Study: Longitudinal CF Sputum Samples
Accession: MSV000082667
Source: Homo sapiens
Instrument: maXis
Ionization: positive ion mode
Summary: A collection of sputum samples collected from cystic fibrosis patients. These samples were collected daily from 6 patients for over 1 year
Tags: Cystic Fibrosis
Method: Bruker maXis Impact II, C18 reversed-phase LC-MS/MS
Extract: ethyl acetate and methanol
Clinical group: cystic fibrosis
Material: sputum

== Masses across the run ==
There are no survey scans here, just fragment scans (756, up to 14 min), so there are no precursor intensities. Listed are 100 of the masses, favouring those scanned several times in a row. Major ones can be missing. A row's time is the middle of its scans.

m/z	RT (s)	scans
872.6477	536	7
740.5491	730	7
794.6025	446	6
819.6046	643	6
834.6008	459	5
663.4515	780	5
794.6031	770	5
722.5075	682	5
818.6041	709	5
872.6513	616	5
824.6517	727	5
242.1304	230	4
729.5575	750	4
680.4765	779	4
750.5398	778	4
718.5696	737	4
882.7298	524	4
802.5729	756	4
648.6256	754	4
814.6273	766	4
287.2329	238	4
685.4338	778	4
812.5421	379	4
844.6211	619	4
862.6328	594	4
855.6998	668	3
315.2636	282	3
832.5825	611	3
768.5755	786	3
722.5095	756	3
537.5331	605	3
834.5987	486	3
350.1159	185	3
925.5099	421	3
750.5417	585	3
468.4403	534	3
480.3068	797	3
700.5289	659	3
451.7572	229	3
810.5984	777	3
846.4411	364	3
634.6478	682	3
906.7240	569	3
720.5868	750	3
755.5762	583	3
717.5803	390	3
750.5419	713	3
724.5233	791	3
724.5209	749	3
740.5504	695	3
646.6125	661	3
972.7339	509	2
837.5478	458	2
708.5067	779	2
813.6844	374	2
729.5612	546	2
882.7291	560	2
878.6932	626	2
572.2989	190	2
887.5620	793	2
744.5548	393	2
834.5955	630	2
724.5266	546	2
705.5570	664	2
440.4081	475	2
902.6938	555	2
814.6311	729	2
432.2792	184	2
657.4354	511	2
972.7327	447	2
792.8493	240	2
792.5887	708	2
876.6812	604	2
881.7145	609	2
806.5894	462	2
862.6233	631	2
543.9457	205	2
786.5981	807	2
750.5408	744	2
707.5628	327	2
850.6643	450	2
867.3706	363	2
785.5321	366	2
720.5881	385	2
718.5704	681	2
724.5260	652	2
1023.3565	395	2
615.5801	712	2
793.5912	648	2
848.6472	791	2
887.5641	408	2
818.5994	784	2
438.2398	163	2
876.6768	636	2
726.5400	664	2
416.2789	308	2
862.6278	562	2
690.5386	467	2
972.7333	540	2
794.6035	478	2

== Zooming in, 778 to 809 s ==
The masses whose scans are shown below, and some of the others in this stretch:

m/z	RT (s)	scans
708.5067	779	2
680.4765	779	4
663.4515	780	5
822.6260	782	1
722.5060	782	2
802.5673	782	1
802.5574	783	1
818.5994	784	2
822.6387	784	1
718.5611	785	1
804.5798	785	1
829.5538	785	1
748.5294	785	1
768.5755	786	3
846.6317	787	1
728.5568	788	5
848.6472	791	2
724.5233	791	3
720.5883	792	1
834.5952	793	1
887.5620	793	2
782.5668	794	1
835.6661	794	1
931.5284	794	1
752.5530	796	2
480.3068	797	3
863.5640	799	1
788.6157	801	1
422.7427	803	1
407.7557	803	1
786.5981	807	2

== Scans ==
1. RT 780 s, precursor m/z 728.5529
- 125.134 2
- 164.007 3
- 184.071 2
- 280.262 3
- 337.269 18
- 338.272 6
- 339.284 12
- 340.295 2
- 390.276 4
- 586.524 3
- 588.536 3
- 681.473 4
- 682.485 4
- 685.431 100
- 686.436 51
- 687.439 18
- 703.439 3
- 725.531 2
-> Ion formula probably C41H79NO7P+. Much of the strong signal is not assigned to this ion.

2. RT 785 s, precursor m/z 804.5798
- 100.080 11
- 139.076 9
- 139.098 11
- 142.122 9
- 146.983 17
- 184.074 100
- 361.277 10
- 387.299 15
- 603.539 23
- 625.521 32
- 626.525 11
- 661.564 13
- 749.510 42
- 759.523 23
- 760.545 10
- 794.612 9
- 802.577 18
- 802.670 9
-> Losses from the precursor: C2H7N to 759.523.

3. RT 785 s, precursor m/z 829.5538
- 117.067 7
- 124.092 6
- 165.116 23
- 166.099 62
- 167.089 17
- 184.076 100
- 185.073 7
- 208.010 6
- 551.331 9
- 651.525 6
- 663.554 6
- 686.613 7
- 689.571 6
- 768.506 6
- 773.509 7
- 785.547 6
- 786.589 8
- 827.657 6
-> A weak lead: PC 40:8;O, C48H80NO9P, [M+H-H2O]+. The selected precursor is its M+1 isotope peak.

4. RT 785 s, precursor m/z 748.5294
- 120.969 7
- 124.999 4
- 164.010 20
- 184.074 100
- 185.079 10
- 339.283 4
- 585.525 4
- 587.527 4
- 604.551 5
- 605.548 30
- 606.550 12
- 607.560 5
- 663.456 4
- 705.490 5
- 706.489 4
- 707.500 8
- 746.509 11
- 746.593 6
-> Ion formula probably C43H75NO7P+. A better scan would help confirm this.
Peak assignments: 120.969: C2H2O4P+; 164.010: C4H7NO4P+; 585.525: C39H69O3+; 605.548: C39H73O4+; 705.490: C41H70O7P+ loss of C2H5N; 707.500: C41H72O7P+ loss of C2H3N

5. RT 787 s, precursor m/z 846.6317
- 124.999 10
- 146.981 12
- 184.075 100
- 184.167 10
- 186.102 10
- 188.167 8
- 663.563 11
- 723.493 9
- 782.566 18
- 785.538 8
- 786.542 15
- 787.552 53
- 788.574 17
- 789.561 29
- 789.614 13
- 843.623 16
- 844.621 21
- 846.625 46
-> A weak lead: PC O-42:7, C50H88NO7P, [M+H]+. A better scan would help confirm this.
Peak assignments: 124.999: C2H6O4P+; 789.614: C48H86O6P+ loss of C2H3NO

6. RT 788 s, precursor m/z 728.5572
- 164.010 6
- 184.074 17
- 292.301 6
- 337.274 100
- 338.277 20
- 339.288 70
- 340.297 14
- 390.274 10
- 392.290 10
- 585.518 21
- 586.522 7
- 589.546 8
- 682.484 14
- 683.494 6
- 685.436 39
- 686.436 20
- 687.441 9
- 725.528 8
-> The ion is C41H79NO7P+.
Peak assignments: 164.010: C4H7NO4P+; 292.301: C20H38N+; 337.274: C21H37O3+; 339.288: C21H39O3+; 340.297: C24H38N+; 390.274: C20H41NO4P+; 392.290: C20H43NO4P+; 683.494: C39H72O7P+ loss of C2H7N

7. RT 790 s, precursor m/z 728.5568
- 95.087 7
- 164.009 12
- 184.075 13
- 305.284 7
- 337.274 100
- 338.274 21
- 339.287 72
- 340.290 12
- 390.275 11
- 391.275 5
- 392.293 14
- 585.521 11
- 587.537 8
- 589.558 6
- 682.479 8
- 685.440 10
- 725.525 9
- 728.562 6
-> The ion is C41H79NO7P+.
Peak assignments: 305.284: C21H37O+; 337.274: C21H37O3+; 339.287: C21H39O3+; 585.521: C39H69O3+; 587.537: C39H71O3+; 589.558: C39H73O3+

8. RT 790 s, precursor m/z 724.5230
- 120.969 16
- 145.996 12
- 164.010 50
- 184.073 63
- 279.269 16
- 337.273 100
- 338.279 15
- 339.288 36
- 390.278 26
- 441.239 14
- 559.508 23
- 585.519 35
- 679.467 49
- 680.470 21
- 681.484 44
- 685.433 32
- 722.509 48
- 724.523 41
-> The ion is C41H75NO7P+. A better scan would help confirm this.
Peak assignments: 120.969: C2H2O4P+; 164.010: C4H7NO4P+; 279.269: C19H35O+; 337.273: C21H37O3+; 339.288: C21H39O3+; 441.239: C23H38O6P+; 559.508: C37H67O3+; 679.467: C39H68O7P+ loss of C2H7N; 681.484: C39H70O7P+ loss of C2H5N; 724.523: precursor

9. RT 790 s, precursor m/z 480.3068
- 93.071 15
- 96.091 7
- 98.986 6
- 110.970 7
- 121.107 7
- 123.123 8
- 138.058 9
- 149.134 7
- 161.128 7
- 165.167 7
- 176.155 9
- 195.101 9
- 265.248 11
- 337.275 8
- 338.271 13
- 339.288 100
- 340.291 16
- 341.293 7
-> Level 3: LPE 18:1 | C23H46NO7P | [M+H]+.
Peak assignments: 149.134: C11H17+; 195.101: C11H15O3+; 337.275: C21H37O3+; 339.288: C21H39O3+

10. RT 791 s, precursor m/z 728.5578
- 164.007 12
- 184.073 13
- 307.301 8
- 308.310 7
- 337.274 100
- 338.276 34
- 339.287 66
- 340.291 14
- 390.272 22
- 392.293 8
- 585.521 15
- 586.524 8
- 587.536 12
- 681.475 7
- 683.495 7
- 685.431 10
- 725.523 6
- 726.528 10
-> The ion is C41H79NO7P+. Class: Glycerophospholipids.
Peak assignments: 307.301: C21H39O+; 337.274: C21H37O3+; 339.287: C21H39O3+; 390.272: C20H41NO4P+; 585.521: C39H69O3+; 587.536: C39H71O3+; 683.495: C39H72O7P+ loss of C2H7N

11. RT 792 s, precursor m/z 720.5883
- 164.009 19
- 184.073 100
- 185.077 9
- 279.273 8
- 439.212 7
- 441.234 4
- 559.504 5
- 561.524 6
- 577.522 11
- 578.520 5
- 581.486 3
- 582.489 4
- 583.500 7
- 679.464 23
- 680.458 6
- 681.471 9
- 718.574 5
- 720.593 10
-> Lipid: PC O-32:0 (C40H82NO7P, [M+H]+). Only the total of carbons and double bonds is known.
Peak assignments: 559.504: C37H67O3+; 561.524: C37H69O3+; 577.522: C37H69O4+; 582.489: C31H69NO6P+; 720.593: precursor

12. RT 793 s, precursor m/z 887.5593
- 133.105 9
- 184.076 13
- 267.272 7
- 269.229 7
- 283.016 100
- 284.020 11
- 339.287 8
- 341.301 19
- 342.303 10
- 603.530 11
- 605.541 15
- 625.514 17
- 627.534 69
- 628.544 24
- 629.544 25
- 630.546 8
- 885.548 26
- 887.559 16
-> A weak lead: PI 36:1, C45H85O13P, [M+Na]+. A better scan would help confirm this.
Peak assignments: 341.301: C21H41O3+; 887.559: precursor

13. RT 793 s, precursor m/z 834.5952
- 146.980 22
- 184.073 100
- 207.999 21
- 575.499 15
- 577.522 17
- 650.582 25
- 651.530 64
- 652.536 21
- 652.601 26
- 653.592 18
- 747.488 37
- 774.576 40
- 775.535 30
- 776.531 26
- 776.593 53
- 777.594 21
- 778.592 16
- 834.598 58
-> Ion formula probably C48H85NO8P+.
Peak assignments: 207.999: C5H7NO6P+; 577.522: C37H69O4+; 652.601: C44H78NO2+; 747.488: C43H72O8P+ loss of C5H13N; 774.576: C46H81NO6P+ loss of C2H4O2; 776.593: C46H83NO6P+ loss of C2H2O2; 834.598: precursor

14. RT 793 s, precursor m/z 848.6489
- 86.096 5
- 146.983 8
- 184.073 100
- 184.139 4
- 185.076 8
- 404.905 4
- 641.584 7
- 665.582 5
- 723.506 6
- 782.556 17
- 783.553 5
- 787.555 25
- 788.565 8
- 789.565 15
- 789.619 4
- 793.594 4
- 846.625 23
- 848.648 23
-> A weak lead: PC O-42:6, C50H90NO7P, [M+H]+. A better scan would help confirm this.
Peak assignments: 86.096: C5H12N+; 146.983: C4H4O4P+; 641.584: C43H77O3+; 789.619: C48H86O6P+ loss of C2H5NO; 848.648: precursor

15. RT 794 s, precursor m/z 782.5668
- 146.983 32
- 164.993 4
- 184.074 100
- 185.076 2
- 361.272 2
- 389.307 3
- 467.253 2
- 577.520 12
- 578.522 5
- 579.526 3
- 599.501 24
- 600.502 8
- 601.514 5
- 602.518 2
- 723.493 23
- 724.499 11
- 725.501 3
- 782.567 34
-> The ion is C42H82NNaO8P+.
Peak assignments: 723.493: C39H73NaO8P+ loss of C3H9N; 782.567: precursor

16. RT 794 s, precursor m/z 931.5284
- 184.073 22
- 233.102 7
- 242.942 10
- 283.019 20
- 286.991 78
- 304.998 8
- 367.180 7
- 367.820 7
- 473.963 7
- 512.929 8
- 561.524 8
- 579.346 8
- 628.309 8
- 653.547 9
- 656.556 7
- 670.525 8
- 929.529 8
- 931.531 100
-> Likely the lipid PI 40:7 (C49H81O13P, [M+Na]+).
Peak assignments: 233.102: C10H17O6+

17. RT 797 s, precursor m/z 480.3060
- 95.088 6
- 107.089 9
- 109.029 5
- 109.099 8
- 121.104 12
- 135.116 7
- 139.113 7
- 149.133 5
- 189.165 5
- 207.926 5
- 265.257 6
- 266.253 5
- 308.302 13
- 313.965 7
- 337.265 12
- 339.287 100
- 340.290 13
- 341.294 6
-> lysophosphatidylethanolamine; LPE 18:1; C23H46NO7P; [M+H]+.
Peak assignments: 109.029: C6H5O2+; 135.116: C10H15+; 149.133: C11H17+; 189.165: C14H21+; 339.287: C21H39O3+

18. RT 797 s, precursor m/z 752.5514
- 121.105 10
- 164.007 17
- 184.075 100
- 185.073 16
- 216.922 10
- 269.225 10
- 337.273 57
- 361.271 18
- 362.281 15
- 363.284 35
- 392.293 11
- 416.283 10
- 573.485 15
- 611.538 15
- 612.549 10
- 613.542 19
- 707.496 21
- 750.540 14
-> Ion formula probably C43H79NO7P+. A better scan would help confirm this.
Peak assignments: 269.225: C20H29+; 337.273: C21H37O3+; 361.271: C23H37O3+; 573.485: C37H65O4+; 611.538: C41H71O3+; 707.496: C41H72O7P+ loss of C2H7N

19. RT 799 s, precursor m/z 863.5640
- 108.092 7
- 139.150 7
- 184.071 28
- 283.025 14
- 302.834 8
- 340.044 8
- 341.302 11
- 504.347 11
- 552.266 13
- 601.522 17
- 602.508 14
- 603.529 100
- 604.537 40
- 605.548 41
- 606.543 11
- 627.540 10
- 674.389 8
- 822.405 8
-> Ion C45H84O13P+, likely [M+H]+ of C45H83O13P; structure open.
Peak assignments: 341.302: C21H41O3+; 601.522: C39H69O4+; 605.548: C39H73O4+

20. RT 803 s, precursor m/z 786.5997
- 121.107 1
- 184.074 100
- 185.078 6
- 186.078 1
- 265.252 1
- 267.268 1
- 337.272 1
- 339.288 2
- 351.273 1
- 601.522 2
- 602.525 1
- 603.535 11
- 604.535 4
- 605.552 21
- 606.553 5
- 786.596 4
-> phosphatidylcholine; PC 36:2; C44H84NO8P; [M+H]+. Only the total of carbons and double bonds is known.
Peak assignments: 603.535: C39H71O4+; 605.552: C39H73O4+; 786.596: precursor

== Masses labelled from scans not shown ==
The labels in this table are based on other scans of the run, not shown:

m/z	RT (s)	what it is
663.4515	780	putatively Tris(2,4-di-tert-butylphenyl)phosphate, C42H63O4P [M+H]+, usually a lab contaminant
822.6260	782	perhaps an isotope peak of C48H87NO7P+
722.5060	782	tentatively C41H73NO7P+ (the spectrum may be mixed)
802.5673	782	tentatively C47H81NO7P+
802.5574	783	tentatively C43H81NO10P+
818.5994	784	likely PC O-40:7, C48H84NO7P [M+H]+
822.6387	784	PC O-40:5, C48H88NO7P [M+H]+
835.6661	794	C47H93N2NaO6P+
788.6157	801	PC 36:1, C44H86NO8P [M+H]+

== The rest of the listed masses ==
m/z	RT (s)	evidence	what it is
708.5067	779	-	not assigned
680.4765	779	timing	probably [M+NH4]+ of the molecule that gives 663.4515 (putatively Tris(2,4-di-tert-butylphenyl)phosphate), usually a lab contaminant
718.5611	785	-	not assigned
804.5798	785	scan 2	not assigned
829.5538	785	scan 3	perhaps an isotope peak of C48H79NO8P+
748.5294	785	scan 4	tentatively C43H75NO7P+
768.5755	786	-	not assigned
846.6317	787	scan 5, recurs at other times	tentatively PC O-42:7, C50H88NO7P [M+H]+ (perhaps background, or a peak's tail)
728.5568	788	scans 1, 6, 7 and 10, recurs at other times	tentatively C41H79NO7P+ (the spectrum may be mixed) (perhaps background, or a peak's tail)
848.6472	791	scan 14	tentatively PC O-42:6, C50H90NO7P [M+H]+
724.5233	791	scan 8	probably C41H75NO7P+
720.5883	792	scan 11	PC O-32:0, C40H82NO7P [M+H]+
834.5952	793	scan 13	tentatively C48H85NO8P+
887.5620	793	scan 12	tentatively PI 36:1, C45H85O13P [M+Na]+
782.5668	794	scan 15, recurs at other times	C42H82NNaO8P+ (perhaps background, or a peak's tail)
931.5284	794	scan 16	likely PI 40:7, C49H81O13P [M+Na]+
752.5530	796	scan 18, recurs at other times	tentatively C43H79NO7P+ (perhaps background, or a peak's tail)
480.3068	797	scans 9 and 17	LPE 18:1, C23H46NO7P [M+H]+
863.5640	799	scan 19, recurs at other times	probably C45H83O13P [M+H]+ (perhaps background, or a peak's tail)
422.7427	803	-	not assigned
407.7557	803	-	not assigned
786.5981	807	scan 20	PC 36:2, C44H84NO8P [M+H]+

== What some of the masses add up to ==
- At 780 s, 2 masses probably come from one molecule, putatively Tris(2,4-di-tert-butylphenyl)phosphate (C42H63O4P), usually a lab contaminant: 663.4515 [M+H]+ and 680.4765 [M+NH4]+.